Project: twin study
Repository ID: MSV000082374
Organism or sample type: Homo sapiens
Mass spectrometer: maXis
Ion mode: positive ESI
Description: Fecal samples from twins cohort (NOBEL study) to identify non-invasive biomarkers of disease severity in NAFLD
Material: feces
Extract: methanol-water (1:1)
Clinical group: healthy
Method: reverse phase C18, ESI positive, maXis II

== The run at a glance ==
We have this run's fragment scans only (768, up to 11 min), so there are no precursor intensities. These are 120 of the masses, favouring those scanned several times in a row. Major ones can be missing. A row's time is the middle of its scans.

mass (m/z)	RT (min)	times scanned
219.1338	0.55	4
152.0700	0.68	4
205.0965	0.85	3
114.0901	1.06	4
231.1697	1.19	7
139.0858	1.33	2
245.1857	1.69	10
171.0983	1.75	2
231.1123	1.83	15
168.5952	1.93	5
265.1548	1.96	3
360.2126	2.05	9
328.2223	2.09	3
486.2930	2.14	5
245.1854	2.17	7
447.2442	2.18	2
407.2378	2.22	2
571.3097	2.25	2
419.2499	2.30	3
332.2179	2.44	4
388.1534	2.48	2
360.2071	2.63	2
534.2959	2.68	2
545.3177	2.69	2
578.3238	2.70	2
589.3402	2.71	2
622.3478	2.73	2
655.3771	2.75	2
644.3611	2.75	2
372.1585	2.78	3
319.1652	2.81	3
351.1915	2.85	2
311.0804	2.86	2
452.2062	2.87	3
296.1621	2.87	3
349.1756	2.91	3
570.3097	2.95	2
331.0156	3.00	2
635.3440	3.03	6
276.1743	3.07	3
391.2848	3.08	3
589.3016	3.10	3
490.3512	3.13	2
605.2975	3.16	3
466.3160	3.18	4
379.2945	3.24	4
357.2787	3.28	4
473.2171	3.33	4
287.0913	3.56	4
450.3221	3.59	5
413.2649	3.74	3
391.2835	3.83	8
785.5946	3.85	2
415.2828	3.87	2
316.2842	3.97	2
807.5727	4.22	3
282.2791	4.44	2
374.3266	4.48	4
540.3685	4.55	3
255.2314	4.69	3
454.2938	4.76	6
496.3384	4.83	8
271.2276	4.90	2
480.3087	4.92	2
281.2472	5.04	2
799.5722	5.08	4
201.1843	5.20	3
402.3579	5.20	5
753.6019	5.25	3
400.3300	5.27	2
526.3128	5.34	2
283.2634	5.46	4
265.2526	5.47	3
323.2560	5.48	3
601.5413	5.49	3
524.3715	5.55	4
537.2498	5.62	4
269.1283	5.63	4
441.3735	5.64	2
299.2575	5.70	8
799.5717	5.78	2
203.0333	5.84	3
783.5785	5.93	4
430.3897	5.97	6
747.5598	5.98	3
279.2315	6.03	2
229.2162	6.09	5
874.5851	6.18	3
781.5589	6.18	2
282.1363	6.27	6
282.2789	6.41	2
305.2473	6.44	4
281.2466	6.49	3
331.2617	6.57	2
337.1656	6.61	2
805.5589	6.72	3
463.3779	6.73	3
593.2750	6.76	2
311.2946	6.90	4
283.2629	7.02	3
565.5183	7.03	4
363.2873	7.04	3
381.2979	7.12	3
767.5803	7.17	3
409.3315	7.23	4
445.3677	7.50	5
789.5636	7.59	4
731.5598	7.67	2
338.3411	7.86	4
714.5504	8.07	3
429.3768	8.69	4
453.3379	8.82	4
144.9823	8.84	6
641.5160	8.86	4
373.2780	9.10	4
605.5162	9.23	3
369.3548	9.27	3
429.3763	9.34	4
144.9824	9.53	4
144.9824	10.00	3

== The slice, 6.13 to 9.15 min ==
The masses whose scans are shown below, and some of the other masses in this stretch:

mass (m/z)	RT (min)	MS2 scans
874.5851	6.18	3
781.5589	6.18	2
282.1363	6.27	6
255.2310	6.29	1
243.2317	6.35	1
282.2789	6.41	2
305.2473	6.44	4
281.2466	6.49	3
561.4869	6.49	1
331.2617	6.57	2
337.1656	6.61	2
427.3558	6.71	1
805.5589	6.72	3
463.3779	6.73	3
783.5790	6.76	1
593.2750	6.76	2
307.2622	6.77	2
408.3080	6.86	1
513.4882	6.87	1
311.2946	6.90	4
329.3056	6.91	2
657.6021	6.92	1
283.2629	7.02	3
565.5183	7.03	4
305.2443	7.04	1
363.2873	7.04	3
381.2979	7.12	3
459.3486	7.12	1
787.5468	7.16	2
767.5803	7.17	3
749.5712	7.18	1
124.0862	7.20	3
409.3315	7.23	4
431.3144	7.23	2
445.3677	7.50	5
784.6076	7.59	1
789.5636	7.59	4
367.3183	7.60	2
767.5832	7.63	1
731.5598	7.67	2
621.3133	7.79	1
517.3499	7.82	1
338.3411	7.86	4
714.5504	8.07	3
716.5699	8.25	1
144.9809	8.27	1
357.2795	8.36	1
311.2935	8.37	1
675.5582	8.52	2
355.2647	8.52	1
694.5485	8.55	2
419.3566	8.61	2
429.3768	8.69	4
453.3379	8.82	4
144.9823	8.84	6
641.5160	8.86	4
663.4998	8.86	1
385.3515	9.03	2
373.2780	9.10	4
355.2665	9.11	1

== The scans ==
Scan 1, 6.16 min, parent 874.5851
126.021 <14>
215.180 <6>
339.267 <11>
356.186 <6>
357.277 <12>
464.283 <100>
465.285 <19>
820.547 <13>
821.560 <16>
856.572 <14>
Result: Ion C50H84NO9S+, likely [M+H]+ of C50H83NO9S; structure open. Confidence 0.92. Likely class: Steroids and steroid derivatives.
Peak assignments:
- 126.021: C2H8NO3S+
- 820.547: C50H78NO6S+
- 821.560: C47H81O9S+
- 856.572: C50H82NO8S+
Ranked candidates for C50H83NO9S [M+H]+:
- CC(CCC(=O)OC1CCC2(C)C(C1)CC(O)C1C2CCC2(C)C(C(C)CCC(=O)NCCS(=O)(=O)O)CCC12)C1CCC2C3C(O)CC4CC(O)CCC4(C)C3CCC12C (17%)
- CC(CCC(=O)OC1CCC2(C)C(CCC3C2CC(O)C2(C)C(C(C)CCC(=O)NCCS(=O)(=O)O)CCC32)C1)C1CCC2C3C(O)CC4CC(O)CCC4(C)C3CCC12C (17%)
- CC(CCC(=O)OC1CC2CC(O)CCC2(C)C2CCC3(C)C(C(C)CCC(=O)NCCS(=O)(=O)O)CCC3C12)C1CCC2C3C(O)CC4CC(O)CCC4(C)C3CCC12C (4%)
- not listed (62%)

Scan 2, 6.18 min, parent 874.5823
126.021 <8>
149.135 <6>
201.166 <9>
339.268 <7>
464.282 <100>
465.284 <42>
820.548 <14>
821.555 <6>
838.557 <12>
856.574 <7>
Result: Ion C50H84NO9S+, likely [M+H]+ of C50H83NO9S; structure open. Confidence 0.93. Likely class: Steroids and steroid derivatives.
Peak assignments:
- 126.021: C2H8NO3S+
- 201.166: C12H25S+
- 820.548: C50H78NO6S+
- 821.555: C47H81O9S+
- 838.557: C50H80NO7S+
- 856.574: C50H82NO8S+
Ranked candidates for C50H83NO9S [M+H]+:
- CC(CCC(=O)OC1CCC2(C)C(C1)CC(O)C1C2CCC2(C)C(C(C)CCC(=O)NCCS(=O)(=O)O)CCC12)C1CCC2C3C(O)CC4CC(O)CCC4(C)C3CCC12C (17%)
- CC(CCC(=O)OC1CCC2(C)C(CCC3C2CC(O)C2(C)C(C(C)CCC(=O)NCCS(=O)(=O)O)CCC32)C1)C1CCC2C3C(O)CC4CC(O)CCC4(C)C3CCC12C (17%)
- CC(CCC(=O)OC1CC2CC(O)CCC2(C)C2CCC3(C)C(C(C)CCC(=O)NCCS(=O)(=O)O)CCC3C12)C1CCC2C3C(O)CC4CC(O)CCC4(C)C3CCC12C (4%)
- not listed (62%)

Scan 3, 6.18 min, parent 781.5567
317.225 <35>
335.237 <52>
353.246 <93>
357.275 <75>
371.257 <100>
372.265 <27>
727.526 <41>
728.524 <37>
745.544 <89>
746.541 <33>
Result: Ion C48H77O8+, likely [M+H]+ of C48H76O8; structure open. Confidence 0.72. Likely class: Steroids and steroid derivatives.
Peak assignments:
- 317.225: C24H29+
- 335.237: C24H31O+
- 353.246: C24H33O2+
- 357.275: C24H37O2+
- 371.257: C24H35O3+
- 727.526: C48H71O5+
Ranked candidates for C48H76O8 [M+H]+:
- CC(CCC(=O)O)C1CCC2C3C(O)CC4CC(OC(=O)CCC(C)C5CCC6C7C(=O)CC8CC(O)CCC8(C)C7CC(O)C56C)CCC4(C)C3CCC12C (in silico) (14%)
- not listed (86%)

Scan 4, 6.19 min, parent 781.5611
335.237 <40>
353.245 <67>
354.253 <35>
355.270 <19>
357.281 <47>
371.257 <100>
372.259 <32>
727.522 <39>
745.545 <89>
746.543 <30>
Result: Ion C48H77O8+, likely [M+H]+ of C48H76O8; structure open. Confidence 0.72. Likely class: Steroids and steroid derivatives.
Peak assignments:
- 335.237: C24H31O+
- 353.245: C24H33O2+
- 371.257: C24H35O3+
- 727.522: C48H71O5+
Ranked candidates for C48H76O8 [M+H]+:
- CC(CCC(=O)O)C1CCC2C3C(O)CC4CC(OC(=O)CCC(C)C5CCC6C7C(=O)CC8CC(O)CCC8(C)C7CC(O)C56C)CCC4(C)C3CCC12C (in silico) (14%)
- not listed (86%)

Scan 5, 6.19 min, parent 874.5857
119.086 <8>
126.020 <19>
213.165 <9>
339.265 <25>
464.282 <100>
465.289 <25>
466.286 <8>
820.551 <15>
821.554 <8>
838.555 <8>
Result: Ion C50H84NO9S+, likely [M+H]+ of C50H83NO9S; structure open. Confidence 0.83. Likely class: Steroids and steroid derivatives.
Peak assignments:
- 119.086: C9H11+
- 213.165: C13H25S+
- 339.265: C24H35O+
- 820.551: C50H78NO6S+
- 821.554: C47H81O9S+
- 838.555: C50H80NO7S+
Ranked candidates for C50H83NO9S [M+H]+:
- CC(CCC(=O)OC1CCC2(C)C(CCC3C2CC(O)C2(C)C(C(C)CCC(=O)NCCS(=O)(=O)O)CCC32)C1)C1CCC2C3C(O)CC4CC(O)CCC4(C)C3CCC12C (21%)
- CC(CCC(=O)OC1CCC2(C)C(C1)CC(O)C1C2CCC2(C)C(C(C)CCC(=O)NCCS(=O)(=O)O)CCC12)C1CCC2C3C(O)CC4CC(O)CCC4(C)C3CCC12C (15%)
- CC(CCC(=O)OC1CCC2(C)C(CCC3C2CC(O)C2(C)C(C(C)CCC(=O)NCCS(=O)(=O)O)CCC32)C1)C1CCC2C3CCC4CC(O)CCC4(C)C3CC(O)C12C (in silico) (4%)
- CC(CCC(=O)OC1CC2CC(O)CCC2(C)C2CCC3(C)C(C(C)CCC(=O)NCCS(=O)(=O)O)CCC3C12)C1CCC2C3C(O)CC4CC(O)CCC4(C)C3CCC12C (3%)
- not listed (57%)

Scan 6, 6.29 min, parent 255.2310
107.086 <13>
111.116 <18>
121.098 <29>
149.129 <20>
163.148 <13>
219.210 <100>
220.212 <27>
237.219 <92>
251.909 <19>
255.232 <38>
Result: Ion C16H31O2+, likely [M+H]+ of C16H30O2; structure open. Confidence 0.90.
Peak assignments:
- 107.086: C8H11+
- 111.116: C8H15+
- 219.210: C16H27+
- 237.219: C16H29O+
- 255.232: C16H31O2+ (precursor)
Ranked candidates for C16H30O2 [M+H]+:
- 16-Hexadecanolide, O=C1CCCCCCCCCCCCCCCO1 (4%)
- not listed (96%)

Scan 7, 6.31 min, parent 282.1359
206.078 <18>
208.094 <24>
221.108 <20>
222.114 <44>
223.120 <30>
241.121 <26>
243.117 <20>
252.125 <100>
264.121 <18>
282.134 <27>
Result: Neutral losses: CH2O to 252.125, C2H4O2 to 222.114.

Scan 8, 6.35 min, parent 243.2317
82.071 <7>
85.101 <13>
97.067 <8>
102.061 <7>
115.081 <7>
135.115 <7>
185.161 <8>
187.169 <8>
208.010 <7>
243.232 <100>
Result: Ion formula probably C15H31O2+.

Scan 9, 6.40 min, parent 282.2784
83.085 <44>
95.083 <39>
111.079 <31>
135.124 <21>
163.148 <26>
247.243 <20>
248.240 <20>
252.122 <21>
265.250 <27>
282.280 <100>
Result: Ion C18H36NO+, likely [M+H]+ of C18H35NO; structure open. Some main peaks are unassigned, so the spectrum may be mixed.

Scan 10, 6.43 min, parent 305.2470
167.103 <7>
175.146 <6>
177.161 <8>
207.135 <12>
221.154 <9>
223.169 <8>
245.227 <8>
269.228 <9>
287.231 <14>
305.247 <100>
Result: Ion formula C20H33O2+; adduct and structure open.

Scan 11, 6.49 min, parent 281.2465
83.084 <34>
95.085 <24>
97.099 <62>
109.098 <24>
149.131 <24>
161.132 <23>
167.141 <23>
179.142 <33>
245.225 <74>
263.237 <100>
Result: Ion C18H33O2+, likely [M+H]+ of C18H32O2; structure open. Confidence 0.82. Likely class: Fatty Acyls.
Peak assignments:
- 83.084: C6H11+
- 95.085: C7H11+
- 149.131: C11H17+
- 167.141: C11H19O+
- 179.142: C12H19O+
- 245.225: C18H29+
- 263.237: C18H31O+

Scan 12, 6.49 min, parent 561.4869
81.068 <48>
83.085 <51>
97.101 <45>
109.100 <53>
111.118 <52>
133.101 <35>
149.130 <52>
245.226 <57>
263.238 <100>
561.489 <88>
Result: Comes out with scan 11, and the two masses fit one molecule, C18H32O2, as [M+H]+ there and [2M+H]+ here. That would make the ion C36H65O4+.
Peak assignments:
- 81.068: C6H9+
- 83.085: C6H11+
- 97.101: C7H13+
- 109.100: C8H13+
- 133.101: C10H13+
- 245.226: C18H29+
- 263.238: C18H31O+
- 561.489: C36H65O4+ (precursor)

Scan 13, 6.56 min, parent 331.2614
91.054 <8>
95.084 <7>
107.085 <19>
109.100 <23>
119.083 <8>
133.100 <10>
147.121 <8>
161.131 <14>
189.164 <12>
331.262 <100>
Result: Ion formula C22H35O2+; adduct and structure open.

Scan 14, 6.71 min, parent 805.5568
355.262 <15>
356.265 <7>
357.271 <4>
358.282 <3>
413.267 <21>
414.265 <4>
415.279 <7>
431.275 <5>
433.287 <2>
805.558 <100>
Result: Ion formula probably C48H78NaO8+. This ion alone may not settle the call. Confidence 0.86.
Peak assignments:
- 355.262: C24H35O2+
- 357.271: C22H38NaO2+
- 805.558: C48H78NaO8+ (precursor)

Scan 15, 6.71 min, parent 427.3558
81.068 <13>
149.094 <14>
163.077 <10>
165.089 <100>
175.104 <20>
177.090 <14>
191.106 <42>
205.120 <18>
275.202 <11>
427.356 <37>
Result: Ion formula C29H47O2+; adduct and structure open. Confidence 0.91. Likely class: Prenol lipids.
Peak assignments:
- 81.068: C6H9+
- 149.094: C10H13O+
- 165.089: C10H13O2+
- 177.090: C11H13O2+
- 191.106: C12H15O2+
- 205.120: C13H17O2+
- 427.356: C29H47O2+ (precursor)
Ranked candidates for C29H46O2 [M+H]+:
- CC(C)=CCCC(C)=CCCC(C)CCCC1(C)CCc2c(C)c(O)c(C)c(C)c2O1 (21%)
- not listed (79%)

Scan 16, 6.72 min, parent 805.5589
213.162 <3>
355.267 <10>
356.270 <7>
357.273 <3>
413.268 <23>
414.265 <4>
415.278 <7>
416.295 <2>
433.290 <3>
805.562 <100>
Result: Ion formula C48H78NaO8+; adduct and structure open. This ion alone may not settle the call. Confidence 0.90.
Peak assignments:
- 213.162: C16H21+
- 413.268: C26H37O4+
- 805.562: C48H78NaO8+ (precursor)

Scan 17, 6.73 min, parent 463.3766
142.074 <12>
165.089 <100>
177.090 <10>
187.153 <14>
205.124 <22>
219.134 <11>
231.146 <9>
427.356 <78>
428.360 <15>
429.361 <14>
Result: Ion formula probably C29H51O4+. Confidence 0.56.
Peak assignments:
- 165.089: C10H13O2+
- 177.090: C11H13O2+
- 427.356: C29H47O2+

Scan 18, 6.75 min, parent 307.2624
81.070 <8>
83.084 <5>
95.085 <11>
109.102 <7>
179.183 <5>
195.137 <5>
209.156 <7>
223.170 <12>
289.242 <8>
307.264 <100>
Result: Ion formula C20H35O2+; adduct and structure open.

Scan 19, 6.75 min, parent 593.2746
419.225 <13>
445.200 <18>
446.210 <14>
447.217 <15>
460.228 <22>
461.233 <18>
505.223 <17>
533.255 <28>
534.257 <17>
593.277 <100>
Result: Ion formula probably C35H37N4O5+. Confidence 0.52.
Peak assignments:
- 446.210: C31H28NO2+
- 447.217: C29H27N4O+
- 460.228: C32H30NO2+
- 461.233: C30H29N4O+
- 505.223: C31H29N4O3+
- 533.255: C33H33N4O3+
- 593.277: C35H37N4O5+ (precursor)

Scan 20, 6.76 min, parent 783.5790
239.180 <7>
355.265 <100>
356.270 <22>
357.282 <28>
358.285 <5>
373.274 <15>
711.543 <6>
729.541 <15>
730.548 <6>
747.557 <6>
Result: Ion formula probably C48H79O8+.

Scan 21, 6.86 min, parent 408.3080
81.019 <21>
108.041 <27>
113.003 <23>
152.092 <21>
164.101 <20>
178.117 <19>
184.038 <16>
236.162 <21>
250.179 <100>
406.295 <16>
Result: Unknown.

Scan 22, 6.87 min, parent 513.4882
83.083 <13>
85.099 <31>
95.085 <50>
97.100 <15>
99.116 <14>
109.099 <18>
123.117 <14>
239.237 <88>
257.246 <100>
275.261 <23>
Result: Ion formula C32H65O4+; adduct and structure open. Confidence 1.00.
Peak assignments:
- 95.085: C7H11+
- 97.100: C7H13+
- 99.116: C7H15+
- 123.117: C9H15+
- 239.237: C16H31O+
- 257.246: C16H33O2+

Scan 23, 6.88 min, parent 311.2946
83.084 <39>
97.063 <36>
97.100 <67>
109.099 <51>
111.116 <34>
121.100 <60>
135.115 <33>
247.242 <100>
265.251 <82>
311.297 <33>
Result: Ion C20H39O2+, likely [M+H]+ of C20H38O2; structure open. Confidence 0.94. Likely class: Fatty Acyls.
Peak assignments:
- 83.084: C6H11+
- 97.063: C6H9O+
- 97.100: C7H13+
- 109.099: C8H13+
- 111.116: C8H15+
- 121.100: C9H13+
- 135.115: C10H15+
- 247.242: C18H31+
- 265.251: C18H33O+

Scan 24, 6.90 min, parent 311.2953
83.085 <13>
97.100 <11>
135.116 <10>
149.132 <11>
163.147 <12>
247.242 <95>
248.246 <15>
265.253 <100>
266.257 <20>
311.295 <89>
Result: [M+H]+ of FA 18:1 ethyl ester, C20H38O2; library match, given at the level the spectrum supports. Double-bond position and branching are not determined. Class: fatty acid ester.
Peak assignments:
- 83.085: C6H11+
- 97.100: C7H13+
- 135.116: C10H15+
- 149.132: C11H17+
- 163.147: C12H19+
- 247.242: C18H31+
- 265.253: C18H33O+
- 311.295: C20H39O2+ (precursor)

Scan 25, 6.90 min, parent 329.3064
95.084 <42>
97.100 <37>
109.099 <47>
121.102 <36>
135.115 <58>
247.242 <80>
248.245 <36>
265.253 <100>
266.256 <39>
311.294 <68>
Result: Ion C20H41O3+, likely [M+H]+ of C20H40O3; structure open. Confidence 0.95. Likely class: Fatty Acyls.
Peak assignments:
- 95.084: C7H11+
- 97.100: C7H13+
- 121.102: C9H13+
- 135.115: C10H15+
- 247.242: C18H31+
- 265.253: C18H33O+
- 311.294: C20H39O2+
Ranked candidates for C20H40O3 [M+H]+:
- ethyl 12-hydroxyoctadecanoate, CCCCCCC(O)CCCCCCCCCCC(=O)OCC (9%)
- ethyl 10-hydroxyoctadecanoate, CCCCCCCCC(O)CCCCCCCCC(=O)OCC (7%)
- ethyl 9-hydroxyoctadecanoate, CCCCCCCCCC(O)CCCCCCCC(=O)OCC (6%)
- not listed (78%)

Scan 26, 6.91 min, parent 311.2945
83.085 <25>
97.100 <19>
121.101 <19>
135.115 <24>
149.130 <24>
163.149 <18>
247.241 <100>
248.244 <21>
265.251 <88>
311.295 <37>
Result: Appears at about the same time as scan 25, and the two masses fit one molecule, C20H40O3, as [M+H]+ there and [M+H-H2O]+ here. The ion is then C20H39O2+.
Peak assignments:
- 83.085: C6H11+
- 97.100: C7H13+
- 121.101: C9H13+
- 135.115: C10H15+
- 149.130: C11H17+
- 247.241: C18H31+
- 265.251: C18H33O+
- 311.295: C20H39O2+ (precursor)

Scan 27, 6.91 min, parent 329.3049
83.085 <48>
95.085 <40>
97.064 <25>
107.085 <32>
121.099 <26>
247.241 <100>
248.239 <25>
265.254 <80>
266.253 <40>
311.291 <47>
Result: Ion C20H41O3+, likely [M+H]+ of C20H40O3; structure open. Confidence 0.94. Likely class: Fatty Acyls.
Peak assignments:
- 83.085: C6H11+
- 95.085: C7H11+
- 97.064: C6H9O+
- 107.085: C8H11+
- 121.099: C9H13+
- 247.241: C18H31+
- 311.291: C20H39O2+
Ranked candidates for C20H40O3 [M+H]+:
- ethyl 12-hydroxyoctadecanoate, CCCCCCC(O)CCCCCCCCCCC(=O)OCC (9%)
- ethyl 10-hydroxyoctadecanoate, CCCCCCCCC(O)CCCCCCCCC(=O)OCC (7%)
- ethyl 9-hydroxyoctadecanoate, CCCCCCCCCC(O)CCCCCCCC(=O)OCC (6%)
- not listed (78%)

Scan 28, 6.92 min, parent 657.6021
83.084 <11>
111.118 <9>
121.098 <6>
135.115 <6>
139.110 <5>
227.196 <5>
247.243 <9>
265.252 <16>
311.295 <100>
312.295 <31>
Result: Ion formula C40H81O6+; adduct and structure open. Confidence 0.99. Likely class: Fatty Acyls.
Peak assignments:
- 83.084: C6H11+
- 135.115: C10H15+
- 139.110: C9H15O+
- 265.252: C18H33O+
- 311.295: C20H39O2+

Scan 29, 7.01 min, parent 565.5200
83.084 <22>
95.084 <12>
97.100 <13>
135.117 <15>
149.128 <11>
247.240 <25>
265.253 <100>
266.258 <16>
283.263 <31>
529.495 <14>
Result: Ion formula C36H69O4+; adduct and structure open. Confidence 1.00. Likely class: Fatty Acyls.
Peak assignments:
- 95.084: C7H11+
- 97.100: C7H13+
- 135.117: C10H15+
- 247.240: C18H31+
- 265.253: C18H33O+
- 283.263: C18H35O2+
- 529.495: C36H65O2+

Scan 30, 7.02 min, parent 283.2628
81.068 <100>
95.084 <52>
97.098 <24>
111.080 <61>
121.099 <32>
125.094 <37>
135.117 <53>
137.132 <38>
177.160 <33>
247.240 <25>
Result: Ion formula C18H35O2+; adduct and structure open. Possibly formed in the source. Confidence 1.00.
Peak assignments:
- 81.068: C6H9+
- 111.080: C7H11O+
- 121.099: C9H13+
- 125.094: C8H13O+
- 135.117: C10H15+
- 137.132: C10H17+
- 247.240: C18H31+

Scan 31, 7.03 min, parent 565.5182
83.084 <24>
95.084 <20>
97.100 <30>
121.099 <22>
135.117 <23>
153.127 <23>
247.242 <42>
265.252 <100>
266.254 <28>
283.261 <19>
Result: Ion formula C36H69O4+; adduct and structure open. Confidence 1.00. Likely class: Fatty Acyls.
Peak assignments:
- 83.084: C6H11+
- 95.084: C7H11+
- 97.100: C7H13+
- 135.117: C10H15+
- 153.127: C10H17O+
- 247.242: C18H31+
- 265.252: C18H33O+
- 283.261: C18H35O2+

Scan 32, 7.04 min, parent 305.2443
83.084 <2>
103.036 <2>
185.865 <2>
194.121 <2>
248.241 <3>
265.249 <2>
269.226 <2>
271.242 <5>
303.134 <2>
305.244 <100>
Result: Ion formula C18H34NaO2+; adduct and structure open. This ion alone may not settle the call.

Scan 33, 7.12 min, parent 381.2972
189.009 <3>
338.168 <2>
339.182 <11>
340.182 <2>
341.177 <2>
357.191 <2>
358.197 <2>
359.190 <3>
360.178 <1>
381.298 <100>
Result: Ion formula C21H42NaO4+; adduct and structure open. This ion alone may not settle the call.

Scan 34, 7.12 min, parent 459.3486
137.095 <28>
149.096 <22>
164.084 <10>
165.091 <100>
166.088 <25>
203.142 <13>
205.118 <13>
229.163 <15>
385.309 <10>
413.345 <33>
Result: Ion formula probably C29H47O4+. Confidence 0.52.
Peak assignments:
- 137.095: C9H13O+
- 149.096: C10H13O+
- 165.091: C10H13O2+
- 203.142: C14H19O+
- 385.309: C26H41O2+

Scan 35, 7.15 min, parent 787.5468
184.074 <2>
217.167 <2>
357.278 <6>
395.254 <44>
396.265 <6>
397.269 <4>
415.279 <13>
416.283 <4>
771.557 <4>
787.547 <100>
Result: Ion formula C48H76NaO7+; adduct and structure open. This ion alone may not settle the call. Confidence 0.92.
Peak assignments:
- 357.278: C24H37O2+
- 787.547: C48H76NaO7+ (precursor)

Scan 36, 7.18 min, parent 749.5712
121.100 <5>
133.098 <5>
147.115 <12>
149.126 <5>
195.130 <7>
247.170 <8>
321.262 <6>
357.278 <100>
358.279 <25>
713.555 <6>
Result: Ion formula probably C48H77O6+. Confidence 0.80.
Peak assignments:
- 121.100: C9H13+
- 147.115: C11H15+
- 247.170: C16H23O2+
- 321.262: C17H37O5+
- 357.278: C24H37O2+

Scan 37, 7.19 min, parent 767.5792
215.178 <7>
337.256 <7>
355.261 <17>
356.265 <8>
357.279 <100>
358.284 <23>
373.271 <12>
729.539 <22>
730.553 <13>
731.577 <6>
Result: Ion C48H79O7+, likely [M+H]+ of C48H78O7; structure open. Confidence 0.84. Likely class: Steroids and steroid derivatives.
Peak assignments:
- 215.178: C16H23+
- 337.256: C17H37O6+
- 355.261: C24H35O2+
- 357.279: C24H37O2+
- 373.271: C24H37O3+
Ranked candidates for C48H78O7 [M+H]+:
- CC(CCC(=O)OC1CCC2(C)C(CCC3C2CC(O)C2(C)C(C(C)CCC(=O)O)CCC32)C1)C1CCC2C3CCC4CC(O)CCC4(C)C3CC(O)C12C (10%)
- CC(CCC(=O)OC(=O)CCC(C)C1CCC2C3C(O)CC4CC(O)CCC4(C)C3CCC12C)C1CCC2C3C(O)CC4CC(O)CCC4(C)C3CCC12C (4%)
- not listed (86%)

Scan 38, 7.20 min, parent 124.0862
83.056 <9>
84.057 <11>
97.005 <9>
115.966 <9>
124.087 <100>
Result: Ion formula probably C6H10N3+.

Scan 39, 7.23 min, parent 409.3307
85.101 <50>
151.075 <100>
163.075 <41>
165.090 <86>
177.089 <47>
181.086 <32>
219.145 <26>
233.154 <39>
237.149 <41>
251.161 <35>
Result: Tentative formulas, best first: C25H45O4+, score 0.69. If right, neutral C25H44O4, [M+H]+. Under C25H45O4+: fragments: 251.161 C15H23O3+, 237.149 C14H21O3+, 181.086 C10H13O3+, 177.089 C11H13O2+, 165.090 C10H13O2+, 163.075 C10H11O2+, 151.075 C9H11O2+, 85.101 C6H13+.

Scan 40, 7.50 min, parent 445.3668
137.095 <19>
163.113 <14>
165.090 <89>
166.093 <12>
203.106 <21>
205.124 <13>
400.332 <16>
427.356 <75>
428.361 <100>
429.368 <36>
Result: Ion formula C29H49O3+; adduct and structure open. Confidence 1.00. Likely class: Prenol lipids.
Peak assignments:
- 137.095: C9H13O+
- 165.090: C10H13O2+
- 203.106: C13H15O2+
- 427.356: C29H47O2+

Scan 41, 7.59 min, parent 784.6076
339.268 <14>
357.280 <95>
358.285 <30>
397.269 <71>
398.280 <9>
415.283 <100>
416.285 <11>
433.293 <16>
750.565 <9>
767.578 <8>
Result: Ion C48H82NO7+, likely [M+NH4]+ of C48H78O7; structure open. Confidence 0.76.
Peak assignments:
- 339.268: C24H35O+
- 397.269: C26H37O3+
- 415.283: C26H39O4+
- 433.293: C26H41O5+
- 750.565: C47H76NO6+
- 767.578: C48H79O7+
Ranked candidates for C48H78O7 [M+NH4]+:
- CC(CCC(=O)OC1CCC2(C)C(C1)CC(O)C1C2CCC2(C)C(C(C)CCC(=O)O)CCC12)C1CCC2C3C(O)CC4CC(O)CCC4(C)C3CCC12C (7%)
- CC(CCC(=O)OC1CCC2(C)C(CCC3C2CC(O)C2(C)C(C(C)CCC(=O)O)CCC32)C1)C1CCC2C3CCC4CC(O)CCC4(C)C3CC(O)C12C (5%)
- CC(CCC(=O)OC1CC2CC(O)CCC2(C)C2CCC3(C)C(C(C)CCC(=O)O)CCC3C12)C1CCC2C3C(O)CC4CC(O)CCC4(C)C3CCC12C (4%)
- CC(CCC(=O)OC(=O)CCC(C)C1CCC2C3C(O)CC4CC(O)CCC4(C)C3CCC12C)C1CCC2C3C(O)CC4CC(O)CCC4(C)C3CCC12C (4%)
- not listed (80%)

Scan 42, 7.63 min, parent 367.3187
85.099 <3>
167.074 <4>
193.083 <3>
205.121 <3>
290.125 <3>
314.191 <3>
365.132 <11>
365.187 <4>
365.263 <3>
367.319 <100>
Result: Ion formula C21H44NaO3+; adduct and structure open. This ion alone may not settle the call.

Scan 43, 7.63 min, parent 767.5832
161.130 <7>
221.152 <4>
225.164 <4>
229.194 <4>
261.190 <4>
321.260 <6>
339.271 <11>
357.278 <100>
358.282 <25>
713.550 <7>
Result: Appears at about the same time as scan 41, and the two masses fit one molecule, C48H78O7, as [M+NH4]+ there and [M+H]+ here. The ion is then C48H79O7+.
Peak assignments:
- 161.130: C12H17+
- 221.152: C14H21O2+
- 225.164: C17H21+
- 229.194: C17H25+
- 321.260: C17H37O5+
- 357.278: C24H37O2+
- 713.550: C48H73O4+
Ranked candidates for C48H78O7 [M+H]+:
- CC(CCC(=O)OC1CCC2(C)C(C1)CC(O)C1C2CCC2(C)C(C(C)CCC(=O)O)CCC12)C1CCC2C3C(O)CC4CC(O)CCC4(C)C3CCC12C (12%)
- CC(CCC(=O)OC1CCC2(C)C(CCC3C2CC(O)C2(C)C(C(C)CCC(=O)O)CCC32)C1)C1CCC2C3CCC4CC(O)CCC4(C)C3CC(O)C12C (8%)
- CC(CCC(=O)O)C1CCC2C3C(O)CC4CC(OC(=O)CCC(C)C5CCC6C7CCC8CC(O)CCC8(C)C7CC(O)C56C)CCC4(C)C3CCC12C (3%)
- CC(CCC(=O)OC1CCC2(C)C(C1)CC(O)C1C2CCC2(C)C(C(C)CCC(=O)O)CCC12)C1CCC2C3CC(O)C4CC(O)CCC4(C)C3CCC12C (3%)
- CC(CCC(=O)OC1CC2CC(O)CCC2(C)C2CCC3(C)C(C(C)CCC(=O)O)CCC3C12)C1CCC2C3C(O)CC4CC(O)CCC4(C)C3CCC12C (3%)
- not listed (71%)

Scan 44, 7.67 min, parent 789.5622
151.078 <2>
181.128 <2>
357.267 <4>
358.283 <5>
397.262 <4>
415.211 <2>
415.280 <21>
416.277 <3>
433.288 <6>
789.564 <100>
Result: Appears at about the same time as scan 41, and the two masses fit one molecule, C48H78O7, as [M+NH4]+ there and [M+Na]+ here. So this ion is probably C48H78NaO7+.
Peak assignments:
- 415.211: C24H31O6+
- 789.564: C48H78NaO7+ (precursor)

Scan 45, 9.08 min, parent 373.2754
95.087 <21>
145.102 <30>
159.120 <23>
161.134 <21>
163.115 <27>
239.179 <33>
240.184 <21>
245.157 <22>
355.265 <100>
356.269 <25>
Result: Ion formula probably C24H37O3+. Some main peaks are unassigned, so the spectrum may be mixed.

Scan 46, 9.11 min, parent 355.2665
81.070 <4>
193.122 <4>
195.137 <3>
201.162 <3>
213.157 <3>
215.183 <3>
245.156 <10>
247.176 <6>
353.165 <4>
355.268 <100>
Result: Small ions: 81.070 C6H9+.

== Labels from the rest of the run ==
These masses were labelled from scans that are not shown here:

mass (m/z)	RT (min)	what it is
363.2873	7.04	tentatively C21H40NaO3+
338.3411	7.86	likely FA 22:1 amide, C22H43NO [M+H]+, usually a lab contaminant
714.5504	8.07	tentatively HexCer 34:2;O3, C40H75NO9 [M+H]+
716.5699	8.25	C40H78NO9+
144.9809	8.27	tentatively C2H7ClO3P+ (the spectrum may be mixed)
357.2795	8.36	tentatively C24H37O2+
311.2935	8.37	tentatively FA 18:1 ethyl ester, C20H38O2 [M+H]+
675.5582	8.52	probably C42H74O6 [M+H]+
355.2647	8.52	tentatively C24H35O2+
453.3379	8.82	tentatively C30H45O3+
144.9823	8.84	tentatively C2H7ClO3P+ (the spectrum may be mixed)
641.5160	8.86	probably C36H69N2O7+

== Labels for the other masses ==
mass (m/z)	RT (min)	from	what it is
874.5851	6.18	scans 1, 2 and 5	probably C50H83NO9S [M+H]+
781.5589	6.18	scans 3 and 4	probably C48H76O8 [M+H]+
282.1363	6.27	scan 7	not assigned
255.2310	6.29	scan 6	probably C16H30O2 [M+H]+
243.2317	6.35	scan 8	tentatively C15H31O2+
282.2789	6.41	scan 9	probably C18H35NO [M+H]+ (the spectrum may be mixed)
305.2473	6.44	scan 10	probably C20H33O2+
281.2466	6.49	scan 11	probably C18H32O2 [M+H]+
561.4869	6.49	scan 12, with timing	probably [2M+H]+ of the molecule that gives 281.2466 (C18H32O2)
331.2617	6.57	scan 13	probably C22H35O2+
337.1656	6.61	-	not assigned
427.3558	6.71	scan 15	C29H47O2+
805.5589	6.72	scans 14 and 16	tentatively C48H78NaO8+
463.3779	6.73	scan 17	tentatively C29H51O4+
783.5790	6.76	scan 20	tentatively C48H79O8+
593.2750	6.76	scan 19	tentatively C35H37N4O5+
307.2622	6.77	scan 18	probably C20H35O2+
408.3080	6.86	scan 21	not assigned
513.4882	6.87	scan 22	C32H65O4+
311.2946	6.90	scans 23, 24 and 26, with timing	putatively FA 18:1 ethyl ester, C20H38O2 [M+H]+, though it may just be [M+H-H2O]+ of the molecule that gives 329.3056 (C20H40O3)
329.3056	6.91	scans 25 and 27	probably C20H40O3 [M+H]+
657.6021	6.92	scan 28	C40H81O6+
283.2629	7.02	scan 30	C18H35O2+
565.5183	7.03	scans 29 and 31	C36H69O4+
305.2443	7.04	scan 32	probably C18H34NaO2+
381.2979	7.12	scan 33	probably C21H42NaO4+
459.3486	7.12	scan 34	tentatively C29H47O4+
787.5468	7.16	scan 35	probably C48H76NaO7+
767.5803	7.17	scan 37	probably C48H78O7 [M+H]+
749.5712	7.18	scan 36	tentatively C48H77O6+
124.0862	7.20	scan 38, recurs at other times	tentatively C6H10N3+ (perhaps background, or a peak's tail)
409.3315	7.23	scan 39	not assigned
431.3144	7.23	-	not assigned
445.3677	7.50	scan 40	C29H49O3+
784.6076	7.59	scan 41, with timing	probably [M+NH4]+ of the molecule that gives 767.5832 (C48H78O7)
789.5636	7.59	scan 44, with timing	probably [M+Na]+ of the molecule that gives 767.5832 (C48H78O7)
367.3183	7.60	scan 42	probably C21H44NaO3+
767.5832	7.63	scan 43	probably C48H78O7 [M+H]+
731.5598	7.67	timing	probably [M+H-2H2O]+ of the molecule that gives 767.5832 (C48H78O7)
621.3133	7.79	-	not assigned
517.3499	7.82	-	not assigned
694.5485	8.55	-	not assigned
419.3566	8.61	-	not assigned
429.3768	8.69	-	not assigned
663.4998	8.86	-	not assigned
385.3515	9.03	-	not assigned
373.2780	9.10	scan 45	tentatively C24H37O3+ (the spectrum may be mixed)
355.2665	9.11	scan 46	not assigned

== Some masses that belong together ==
- At 6.49 min, 2 masses probably come from one molecule, C18H32O2: 281.2466 [M+H]+ and 561.4869 [2M+H]+.
- At 7.63 min, 4 masses probably come from one molecule, C48H78O7: 767.5832 [M+H]+, 789.5636 [M+Na]+, 784.6076 [M+NH4]+ and 731.5598 [M+H-2H2O]+.